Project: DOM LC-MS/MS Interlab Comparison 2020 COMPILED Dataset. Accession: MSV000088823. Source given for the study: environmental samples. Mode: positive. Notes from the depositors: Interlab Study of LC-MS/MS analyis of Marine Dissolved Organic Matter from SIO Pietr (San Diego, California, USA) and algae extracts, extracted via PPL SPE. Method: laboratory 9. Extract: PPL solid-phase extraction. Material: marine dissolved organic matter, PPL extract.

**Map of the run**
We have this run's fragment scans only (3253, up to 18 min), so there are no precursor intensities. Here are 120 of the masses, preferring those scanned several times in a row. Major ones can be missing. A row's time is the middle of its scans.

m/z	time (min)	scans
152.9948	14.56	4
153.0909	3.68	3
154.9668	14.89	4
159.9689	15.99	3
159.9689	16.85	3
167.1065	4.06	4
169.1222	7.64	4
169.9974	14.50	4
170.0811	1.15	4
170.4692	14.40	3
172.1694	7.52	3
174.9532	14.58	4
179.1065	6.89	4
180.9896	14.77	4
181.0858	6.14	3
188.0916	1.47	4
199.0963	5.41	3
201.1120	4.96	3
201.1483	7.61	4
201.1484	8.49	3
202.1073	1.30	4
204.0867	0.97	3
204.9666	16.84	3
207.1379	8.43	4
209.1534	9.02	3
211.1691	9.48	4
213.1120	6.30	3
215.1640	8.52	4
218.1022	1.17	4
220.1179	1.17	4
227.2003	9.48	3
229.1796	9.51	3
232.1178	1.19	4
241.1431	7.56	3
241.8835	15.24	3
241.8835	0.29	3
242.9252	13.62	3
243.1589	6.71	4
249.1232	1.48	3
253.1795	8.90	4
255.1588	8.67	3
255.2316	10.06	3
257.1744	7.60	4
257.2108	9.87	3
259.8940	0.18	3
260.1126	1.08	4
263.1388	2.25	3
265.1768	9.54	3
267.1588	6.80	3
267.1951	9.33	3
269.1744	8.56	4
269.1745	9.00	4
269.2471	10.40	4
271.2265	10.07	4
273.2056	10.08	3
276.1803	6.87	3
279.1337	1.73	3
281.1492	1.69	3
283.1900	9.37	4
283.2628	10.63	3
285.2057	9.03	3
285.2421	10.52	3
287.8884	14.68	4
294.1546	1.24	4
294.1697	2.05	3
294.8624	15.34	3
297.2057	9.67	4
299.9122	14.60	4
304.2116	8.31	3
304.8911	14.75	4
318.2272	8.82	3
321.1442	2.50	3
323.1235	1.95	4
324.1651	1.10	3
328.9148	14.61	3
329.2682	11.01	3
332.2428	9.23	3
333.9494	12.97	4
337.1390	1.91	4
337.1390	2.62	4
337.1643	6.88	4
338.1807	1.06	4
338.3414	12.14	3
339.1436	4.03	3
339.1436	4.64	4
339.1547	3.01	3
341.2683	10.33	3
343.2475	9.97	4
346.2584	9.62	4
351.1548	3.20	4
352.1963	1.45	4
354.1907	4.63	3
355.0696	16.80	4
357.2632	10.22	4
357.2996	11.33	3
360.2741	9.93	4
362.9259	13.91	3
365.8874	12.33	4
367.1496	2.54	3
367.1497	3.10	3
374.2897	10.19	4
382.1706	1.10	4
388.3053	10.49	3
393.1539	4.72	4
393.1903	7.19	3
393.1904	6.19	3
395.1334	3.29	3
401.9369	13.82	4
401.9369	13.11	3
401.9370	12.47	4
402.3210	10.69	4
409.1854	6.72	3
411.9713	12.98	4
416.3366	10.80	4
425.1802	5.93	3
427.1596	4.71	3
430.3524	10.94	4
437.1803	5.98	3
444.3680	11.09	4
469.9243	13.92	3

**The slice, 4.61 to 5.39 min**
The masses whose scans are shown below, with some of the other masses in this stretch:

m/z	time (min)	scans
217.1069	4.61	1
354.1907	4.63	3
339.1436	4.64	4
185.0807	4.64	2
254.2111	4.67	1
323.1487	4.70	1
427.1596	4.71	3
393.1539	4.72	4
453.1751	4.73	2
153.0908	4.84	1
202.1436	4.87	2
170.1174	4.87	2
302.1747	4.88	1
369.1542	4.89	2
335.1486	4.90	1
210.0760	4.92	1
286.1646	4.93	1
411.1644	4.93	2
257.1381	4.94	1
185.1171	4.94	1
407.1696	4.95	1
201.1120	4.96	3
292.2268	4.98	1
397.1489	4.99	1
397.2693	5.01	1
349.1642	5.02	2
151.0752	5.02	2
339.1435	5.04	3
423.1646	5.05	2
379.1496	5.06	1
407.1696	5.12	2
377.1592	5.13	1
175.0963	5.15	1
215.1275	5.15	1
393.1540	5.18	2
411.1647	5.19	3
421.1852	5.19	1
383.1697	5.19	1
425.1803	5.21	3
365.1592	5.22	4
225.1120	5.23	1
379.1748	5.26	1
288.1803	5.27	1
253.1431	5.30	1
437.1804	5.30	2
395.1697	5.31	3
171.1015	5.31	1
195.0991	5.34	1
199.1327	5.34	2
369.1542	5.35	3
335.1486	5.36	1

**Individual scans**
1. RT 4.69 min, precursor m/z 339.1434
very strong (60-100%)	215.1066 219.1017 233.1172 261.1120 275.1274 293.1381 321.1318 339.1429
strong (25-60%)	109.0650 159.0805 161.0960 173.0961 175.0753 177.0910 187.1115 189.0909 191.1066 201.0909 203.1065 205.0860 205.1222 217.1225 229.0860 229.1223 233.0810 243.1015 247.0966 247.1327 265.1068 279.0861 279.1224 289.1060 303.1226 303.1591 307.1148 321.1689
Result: Likely formula C17H22O7 ([M+H]+, ion C17H23O7+). Confidence 0.95.
Annotated peaks: 339.1429: C17H23O7+ precursor | 303.1226: C17H19O5+ loss of 2 H2O | 279.0861: C14H15O6+ loss of C3H8O | 265.1068: C14H17O5+ loss of C3H6O2 | 261.1120: C15H17O4+ loss of C2H6O3 | 247.1327: C15H19O3+ loss of C2H4O4 | 247.0966: C14H15O4+ loss of C3H8O3 | 243.1015: C15H15O3+ | 233.1172: C14H17O3+ | 233.0810: C13H13O4+ | 229.1223: C15H17O2+ | 229.0860: C14H13O3+ | 219.1017: C13H15O3+ | 217.1225: C14H17O2+ | 215.1066: C14H15O2+ | 205.1222: C13H17O2+ | 205.0860: C12H13O3+ | 203.1065: C13H15O2+ | 201.0909: C13H13O2+ | 191.1066: C12H15O2+ | 189.0909: C12H13O2+ | 187.1115: C13H15O+ | 177.0910: C11H13O2+ | 175.0753: C11H11O2+ | 173.0961: C12H13O+ | 161.0960: C11H13O+ | 159.0805: C11H11O+ | 109.0650: C7H9O+

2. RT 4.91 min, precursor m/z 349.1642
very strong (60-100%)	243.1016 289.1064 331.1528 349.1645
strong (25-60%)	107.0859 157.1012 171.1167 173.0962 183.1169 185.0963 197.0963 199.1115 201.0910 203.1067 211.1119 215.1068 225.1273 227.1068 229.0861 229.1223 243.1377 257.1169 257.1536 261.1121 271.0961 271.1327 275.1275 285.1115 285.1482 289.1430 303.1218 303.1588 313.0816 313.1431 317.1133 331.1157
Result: Likely formula C19H24O6 ([M+H]+, ion C19H25O6+). Confidence 0.84.
Annotated peaks: 349.1645: C19H25O6+ precursor | 275.1275: C16H19O4+ loss of C3H6O2 | 271.1327: C17H19O3+ loss of C2H6O3 | 261.1121: C15H17O4+ loss of C4H8O2 | 257.1536: C17H21O2+ loss of C2H4O4 | 257.1169: C16H17O3+ loss of C3H8O3 | 243.1377: C16H19O2+ | 243.1016: C15H15O3+ | 229.1223: C15H17O2+ | 229.0861: C14H13O3+ | 227.1068: C15H15O2+ | 225.1273: C16H17O+ | 215.1068: C14H15O2+ | 211.1119: C15H15O+ | 203.1067: C13H15O2+ | 201.0910: C13H13O2+ | 199.1115: C14H15O+ | 197.0963: C14H13O+ | 185.0963: C13H13O+ | 183.1169: C14H15+ | 173.0962: C12H13O+ | 171.1167: C13H15+ | 157.1012: C12H13+ | 107.0859: C8H11+

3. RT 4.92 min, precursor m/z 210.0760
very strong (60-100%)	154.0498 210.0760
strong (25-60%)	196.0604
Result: Likely formula C10H11NO4 ([M+H]+, ion C10H12NO4+). Confidence 0.78.
Annotated peaks: 210.0760: C10H12NO4+ precursor | 196.0604: C9H10NO4+ loss of CH2 | 154.0498: C7H8NO3+ loss of C3H4O

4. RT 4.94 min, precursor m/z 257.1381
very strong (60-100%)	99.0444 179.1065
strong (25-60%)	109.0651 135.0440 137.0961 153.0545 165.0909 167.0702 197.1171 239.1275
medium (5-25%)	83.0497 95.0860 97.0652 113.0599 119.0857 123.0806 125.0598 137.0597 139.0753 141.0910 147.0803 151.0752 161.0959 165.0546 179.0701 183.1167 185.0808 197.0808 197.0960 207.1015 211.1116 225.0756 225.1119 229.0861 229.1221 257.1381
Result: Likely formula C13H20O5 ([M+H]+, ion C13H21O5+). Confidence 0.82.
Annotated peaks: 257.1381: C13H21O5+ precursor | 239.1275: C13H19O4+ loss of H2O | 225.1119: C12H17O4+ loss of CH4O | 207.1015: C12H15O3+ | 197.1171: C11H17O3+ loss of C2H4O2 | 197.0808: C10H13O4+ loss of C3H8O | 185.0808: C9H13O4+ loss of C4H8O | 179.1065: C11H15O2+ loss of C2H6O3 | 179.0701: C10H11O3+ | 167.0702: C9H11O3+ loss of C4H10O2 | 165.0909: C10H13O2+ loss of C3H8O3 | 161.0959: C11H13O+ | 153.0545: C8H9O3+ | 151.0752: C9H11O2+ | 147.0803: C10H11O+ | 141.0910: C8H13O2+ | 139.0753: C8H11O2+ | 137.0961: C9H13O+ | 137.0597: C8H9O2+ | 135.0440: C8H7O2+ | 125.0598: C7H9O2+ | 123.0806: C8H11O+ | 119.0857: C9H11+ | 113.0599: C6H9O2+ | 109.0651: C7H9O+ | 99.0444: C5H7O2+ | 97.0652: C6H9O+ | 95.0860: C7H11+ | 83.0497: C5H7O+

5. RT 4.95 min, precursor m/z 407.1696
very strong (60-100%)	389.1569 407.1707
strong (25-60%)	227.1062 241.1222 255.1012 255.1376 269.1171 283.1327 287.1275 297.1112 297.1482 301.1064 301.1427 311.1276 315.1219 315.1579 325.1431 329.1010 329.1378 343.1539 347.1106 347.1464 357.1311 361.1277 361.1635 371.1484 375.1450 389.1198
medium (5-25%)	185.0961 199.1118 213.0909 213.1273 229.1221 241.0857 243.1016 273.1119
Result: Likely formula C21H26O8 ([M+H]+, ion C21H27O8+).

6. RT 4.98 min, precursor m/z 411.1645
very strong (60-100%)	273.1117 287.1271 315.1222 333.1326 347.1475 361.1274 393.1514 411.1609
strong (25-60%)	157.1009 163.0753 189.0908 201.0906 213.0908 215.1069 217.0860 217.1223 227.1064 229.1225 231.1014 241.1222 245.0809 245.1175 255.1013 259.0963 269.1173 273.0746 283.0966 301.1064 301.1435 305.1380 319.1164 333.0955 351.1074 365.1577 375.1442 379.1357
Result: Likely formula C20H26O9 ([M+H]+, ion C20H27O9+). Confidence 0.92.
Annotated peaks: 375.1442: C20H23O7+ loss of 2 H2O | 351.1074: C17H19O8+ loss of C3H8O | 301.1435: C18H21O4+ | 283.0966: C17H15O4+ | 269.1173: C17H17O3+ | 259.0963: C15H15O4+ | 245.1175: C15H17O3+ | 245.0809: C14H13O4+ | 241.1222: C16H17O2+ | 231.1014: C14H15O3+ | 229.1225: C15H17O2+ | 227.1064: C15H15O2+ | 217.1223: C14H17O2+ | 217.0860: C13H13O3+ | 215.1069: C14H15O2+ | 213.0908: C14H13O2+ | 201.0906: C13H13O2+ | 189.0908: C12H13O2+ | 163.0753: C10H11O2+ | 157.1009: C12H13+

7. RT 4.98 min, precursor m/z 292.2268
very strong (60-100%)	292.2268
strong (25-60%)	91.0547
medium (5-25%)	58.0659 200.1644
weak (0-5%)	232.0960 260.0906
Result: Likely formula C18H30NO2 ([M]+, ion C18H30NO2+). Confidence 0.90. Class: Benzene and substituted derivatives.
Annotated peaks: 292.2268: C18H30NO2+ precursor | 200.1644: C11H22NO2+ loss of C7H8 | 91.0547: C7H7+ | 58.0659: C3H8N+
Structure candidates for C18H30NO2 [M]+, most likely first: 0.13 C[N+](C)(CCCCCCCCC(=O)O)Cc1ccccc1 (in silico) | 0.87 other

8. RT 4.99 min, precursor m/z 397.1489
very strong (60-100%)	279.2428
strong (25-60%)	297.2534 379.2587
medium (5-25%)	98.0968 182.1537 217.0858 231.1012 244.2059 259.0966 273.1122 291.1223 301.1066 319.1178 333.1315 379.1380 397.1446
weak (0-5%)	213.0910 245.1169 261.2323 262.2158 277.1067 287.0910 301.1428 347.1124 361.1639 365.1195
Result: Composition C19H25O9+; not identified further. This scan alone may not settle the call.

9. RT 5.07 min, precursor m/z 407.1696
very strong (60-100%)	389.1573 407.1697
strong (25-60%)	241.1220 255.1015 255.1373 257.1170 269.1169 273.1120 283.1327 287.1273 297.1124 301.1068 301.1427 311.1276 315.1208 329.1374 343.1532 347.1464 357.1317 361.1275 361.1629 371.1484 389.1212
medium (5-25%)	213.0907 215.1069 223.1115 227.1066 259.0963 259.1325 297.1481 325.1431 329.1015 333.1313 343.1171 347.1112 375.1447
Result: Likely formula C21H26O8 ([M+H]+, ion C21H27O8+).

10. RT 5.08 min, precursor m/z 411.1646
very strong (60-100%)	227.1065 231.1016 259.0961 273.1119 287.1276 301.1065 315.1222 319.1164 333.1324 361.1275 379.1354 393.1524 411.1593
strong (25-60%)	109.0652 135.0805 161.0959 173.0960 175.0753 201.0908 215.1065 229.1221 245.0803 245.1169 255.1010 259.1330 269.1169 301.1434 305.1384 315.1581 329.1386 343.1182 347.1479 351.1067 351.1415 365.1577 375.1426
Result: Likely formula C20H26O9 ([M+H]+, ion C20H27O9+).

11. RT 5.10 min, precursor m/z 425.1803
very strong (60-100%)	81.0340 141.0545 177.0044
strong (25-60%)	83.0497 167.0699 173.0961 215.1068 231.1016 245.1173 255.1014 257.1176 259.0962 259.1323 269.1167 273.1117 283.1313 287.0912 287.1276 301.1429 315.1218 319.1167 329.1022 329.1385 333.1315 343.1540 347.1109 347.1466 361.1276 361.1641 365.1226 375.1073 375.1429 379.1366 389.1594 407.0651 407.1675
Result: Likely formula C21H28O9 ([M+H]+, ion C21H29O9+).

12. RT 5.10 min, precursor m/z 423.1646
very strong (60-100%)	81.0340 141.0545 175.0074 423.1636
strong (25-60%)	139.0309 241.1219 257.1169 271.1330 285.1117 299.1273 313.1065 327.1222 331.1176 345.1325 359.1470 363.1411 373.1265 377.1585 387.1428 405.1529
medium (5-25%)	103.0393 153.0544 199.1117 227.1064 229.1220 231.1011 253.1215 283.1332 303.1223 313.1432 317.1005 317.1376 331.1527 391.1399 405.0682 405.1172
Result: Likely formula C21H26O9 ([M+H]+, ion C21H27O9+).

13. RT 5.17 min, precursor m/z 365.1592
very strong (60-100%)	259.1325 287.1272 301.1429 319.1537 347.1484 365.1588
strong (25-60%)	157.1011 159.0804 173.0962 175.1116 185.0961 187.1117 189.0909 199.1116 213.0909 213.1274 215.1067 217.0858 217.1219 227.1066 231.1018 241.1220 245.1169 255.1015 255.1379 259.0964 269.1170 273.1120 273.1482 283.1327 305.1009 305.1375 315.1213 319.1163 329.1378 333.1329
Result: Likely formula C19H24O7 ([M+H]+, ion C19H25O7+). Confidence 0.95.
Annotated peaks: 365.1588: C19H25O7+ precursor | 283.1327: C18H19O3+ | 273.1120: C16H17O4+ loss of C3H8O3 | 269.1170: C17H17O3+ | 259.0964: C15H15O4+ | 255.1379: C17H19O2+ | 255.1015: C16H15O3+ | 245.1169: C15H17O3+ | 241.1220: C16H17O2+ | 231.1018: C14H15O3+ | 227.1066: C15H15O2+ | 217.1219: C14H17O2+ | 217.0858: C13H13O3+ | 215.1067: C14H15O2+ | 213.1274: C15H17O+ | 213.0909: C14H13O2+ | 199.1116: C14H15O+ | 189.0909: C12H13O2+ | 187.1117: C13H15O+ | 185.0961: C13H13O+ | 175.1116: C12H15O+ | 173.0962: C12H13O+ | 159.0804: C11H11O+ | 157.1011: C12H13+

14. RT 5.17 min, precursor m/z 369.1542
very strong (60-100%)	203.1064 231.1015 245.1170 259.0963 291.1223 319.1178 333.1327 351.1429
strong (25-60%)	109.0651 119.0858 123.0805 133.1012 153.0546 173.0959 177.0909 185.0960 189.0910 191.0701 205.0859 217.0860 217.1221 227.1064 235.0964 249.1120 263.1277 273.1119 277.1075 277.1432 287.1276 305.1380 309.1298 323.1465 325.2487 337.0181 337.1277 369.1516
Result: Likely formula C18H24O8 ([M+H]+, ion C18H25O8+). Confidence 0.86.
Annotated peaks: 369.1516: C18H25O8+ precursor | 319.1178: C17H19O6+ | 287.1276: C17H19O4+ | 277.1432: C16H21O4+ loss of C2H4O4 | 277.1075: C15H17O5+ loss of C3H8O3 | 273.1119: C16H17O4+ | 263.1277: C15H19O4+ | 259.0963: C15H15O4+ | 249.1120: C14H17O4+ | 245.1170: C15H17O3+ | 235.0964: C13H15O4+ | 231.1015: C14H15O3+ | 227.1064: C15H15O2+ | 217.1221: C14H17O2+ | 217.0860: C13H13O3+ | 205.0859: C12H13O3+ | 203.1064: C13H15O2+ | 191.0701: C11H11O3+ | 189.0910: C12H13O2+ | 185.0960: C13H13O+ | 177.0909: C11H13O2+ | 173.0959: C12H13O+ | 153.0546: C8H9O3+ | 133.1012: C10H13+ | 123.0805: C8H11O+ | 119.0858: C9H11+ | 109.0651: C7H9O+

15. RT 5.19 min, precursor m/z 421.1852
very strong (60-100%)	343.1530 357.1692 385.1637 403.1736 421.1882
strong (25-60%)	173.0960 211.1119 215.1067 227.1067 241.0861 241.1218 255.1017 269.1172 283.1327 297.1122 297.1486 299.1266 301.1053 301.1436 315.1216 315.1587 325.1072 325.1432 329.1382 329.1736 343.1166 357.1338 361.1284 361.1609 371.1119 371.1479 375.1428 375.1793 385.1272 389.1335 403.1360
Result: Composition C22H29O8+; not identified further.

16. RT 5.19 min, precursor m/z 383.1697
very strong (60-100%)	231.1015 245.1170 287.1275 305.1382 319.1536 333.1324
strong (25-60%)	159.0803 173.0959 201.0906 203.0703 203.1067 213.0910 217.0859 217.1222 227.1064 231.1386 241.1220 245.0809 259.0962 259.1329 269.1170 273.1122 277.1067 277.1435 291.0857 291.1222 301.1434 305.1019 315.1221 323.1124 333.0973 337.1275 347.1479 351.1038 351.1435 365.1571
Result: Likely formula C19H26O8 ([M+H]+, ion C19H27O8+). Confidence 0.93.
Annotated peaks: 323.1124: C16H19O7+ loss of C3H8O | 305.1382: C17H21O5+ loss of C2H6O3 | 305.1019: C16H17O6+ | 301.1434: C18H21O4+ | 287.1275: C17H19O4+ | 277.1435: C16H21O4+ | 273.1122: C16H17O4+ | 269.1170: C17H17O3+ | 259.1329: C16H19O3+ | 245.1170: C15H17O3+ | 241.1220: C16H17O2+ | 231.1386: C15H19O2+ | 231.1015: C14H15O3+ | 217.1222: C14H17O2+ | 217.0859: C13H13O3+ | 203.1067: C13H15O2+ | 203.0703: C12H11O3+ | 201.0906: C13H13O2+ | 173.0959: C12H13O+ | 159.0803: C11H11O+

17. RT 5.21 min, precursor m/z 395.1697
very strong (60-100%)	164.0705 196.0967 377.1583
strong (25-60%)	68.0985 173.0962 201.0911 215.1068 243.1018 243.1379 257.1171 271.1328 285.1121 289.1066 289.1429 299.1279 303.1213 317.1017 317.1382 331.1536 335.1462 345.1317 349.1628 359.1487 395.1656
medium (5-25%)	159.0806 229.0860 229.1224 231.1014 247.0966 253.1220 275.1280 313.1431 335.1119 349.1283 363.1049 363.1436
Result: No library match. No formula scored well. Mass differences fit C2H6O to 349.1283, C6H12O6 to 215.1068. Small ions: 173.0962 C12H13O+, 159.0806 C11H11O+.

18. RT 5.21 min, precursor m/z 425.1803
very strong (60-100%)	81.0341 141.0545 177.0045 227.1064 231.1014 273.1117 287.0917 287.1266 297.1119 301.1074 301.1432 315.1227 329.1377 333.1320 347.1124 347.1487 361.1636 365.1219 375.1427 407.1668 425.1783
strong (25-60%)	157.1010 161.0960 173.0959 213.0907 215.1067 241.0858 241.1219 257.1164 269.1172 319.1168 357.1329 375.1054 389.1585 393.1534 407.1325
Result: Composition C21H29O9+; not identified further.

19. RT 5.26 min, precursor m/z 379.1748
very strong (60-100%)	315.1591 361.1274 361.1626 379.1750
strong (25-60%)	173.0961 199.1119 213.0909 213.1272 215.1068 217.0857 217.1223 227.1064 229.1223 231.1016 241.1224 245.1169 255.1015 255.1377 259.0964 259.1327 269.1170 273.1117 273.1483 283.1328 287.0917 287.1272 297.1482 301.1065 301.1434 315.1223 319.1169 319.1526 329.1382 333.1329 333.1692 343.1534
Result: Likely formula C20H26O7 ([M+H]+, ion C20H27O7+). Confidence 0.94.
Annotated peaks: 379.1750: C20H27O7+ precursor | 315.1591: C19H23O4+ loss of CH2O2 + H2O | 301.1434: C18H21O4+ loss of C2H6O3 | 283.1328: C18H19O3+ | 273.1483: C17H21O3+ | 269.1170: C17H17O3+ | 259.1327: C16H19O3+ | 259.0964: C15H15O4+ | 255.1377: C17H19O2+ | 245.1169: C15H17O3+ | 241.1224: C16H17O2+ | 231.1016: C14H15O3+ | 229.1223: C15H17O2+ | 227.1064: C15H15O2+ | 217.1223: C14H17O2+ | 217.0857: C13H13O3+ | 215.1068: C14H15O2+ | 213.1272: C15H17O+ | 213.0909: C14H13O2+ | 199.1119: C14H15O+ | 173.0961: C12H13O+

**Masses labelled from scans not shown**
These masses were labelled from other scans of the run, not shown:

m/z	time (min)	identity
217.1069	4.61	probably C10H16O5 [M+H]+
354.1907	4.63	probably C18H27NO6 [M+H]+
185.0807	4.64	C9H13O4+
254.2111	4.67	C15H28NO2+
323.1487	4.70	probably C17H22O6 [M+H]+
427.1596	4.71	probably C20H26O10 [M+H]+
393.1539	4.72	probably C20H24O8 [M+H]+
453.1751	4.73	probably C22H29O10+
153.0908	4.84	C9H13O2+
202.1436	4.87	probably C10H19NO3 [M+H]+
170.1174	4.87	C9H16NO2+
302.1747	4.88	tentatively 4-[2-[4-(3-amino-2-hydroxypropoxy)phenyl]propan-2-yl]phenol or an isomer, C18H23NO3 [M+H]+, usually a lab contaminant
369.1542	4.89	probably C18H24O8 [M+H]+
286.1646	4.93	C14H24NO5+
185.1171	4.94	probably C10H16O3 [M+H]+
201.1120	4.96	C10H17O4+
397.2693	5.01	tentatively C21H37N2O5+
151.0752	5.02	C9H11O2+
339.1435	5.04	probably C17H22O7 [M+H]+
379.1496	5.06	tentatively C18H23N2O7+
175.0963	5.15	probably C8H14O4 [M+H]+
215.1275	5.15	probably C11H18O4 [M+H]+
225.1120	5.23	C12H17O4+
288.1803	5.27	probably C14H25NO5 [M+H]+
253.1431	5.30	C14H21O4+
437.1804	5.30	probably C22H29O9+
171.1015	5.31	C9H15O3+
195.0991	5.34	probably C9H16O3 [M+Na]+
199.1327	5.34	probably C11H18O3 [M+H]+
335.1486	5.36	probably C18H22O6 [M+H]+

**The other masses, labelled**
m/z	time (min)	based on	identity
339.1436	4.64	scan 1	probably C17H22O7 [M+H]+
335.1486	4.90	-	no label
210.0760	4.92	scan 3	probably C10H11NO4 [M+H]+
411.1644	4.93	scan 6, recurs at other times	probably C20H26O9 [M+H]+ (perhaps background, or a peak's tail)
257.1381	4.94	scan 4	probably C13H20O5 [M+H]+
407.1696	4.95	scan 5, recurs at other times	probably C21H26O8 [M+H]+ (perhaps background, or a peak's tail)
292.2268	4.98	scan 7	probably C18H30NO2 [M]+
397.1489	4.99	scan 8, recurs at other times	probably C19H25O9+ (perhaps background, or a peak's tail)
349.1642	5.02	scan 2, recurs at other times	probably C19H24O6 [M+H]+ (perhaps background, or a peak's tail)
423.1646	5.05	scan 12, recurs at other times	probably C21H26O9 [M+H]+ (perhaps background, or a peak's tail)
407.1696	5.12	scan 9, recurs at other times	probably C21H26O8 [M+H]+ (perhaps background, or a peak's tail)
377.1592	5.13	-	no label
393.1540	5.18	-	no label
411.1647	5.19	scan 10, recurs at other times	probably C20H26O9 [M+H]+ (perhaps background, or a peak's tail)
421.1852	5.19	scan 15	probably C22H29O8+
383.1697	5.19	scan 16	probably C19H26O8 [M+H]+
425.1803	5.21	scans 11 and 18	probably C21H28O9 [M+H]+
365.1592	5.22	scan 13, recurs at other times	probably C19H24O7 [M+H]+ (perhaps background, or a peak's tail)
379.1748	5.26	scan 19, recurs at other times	probably C20H26O7 [M+H]+ (perhaps background, or a peak's tail)
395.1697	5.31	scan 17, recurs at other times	no label (perhaps background, or a peak's tail)
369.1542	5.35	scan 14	probably C18H24O8 [M+H]+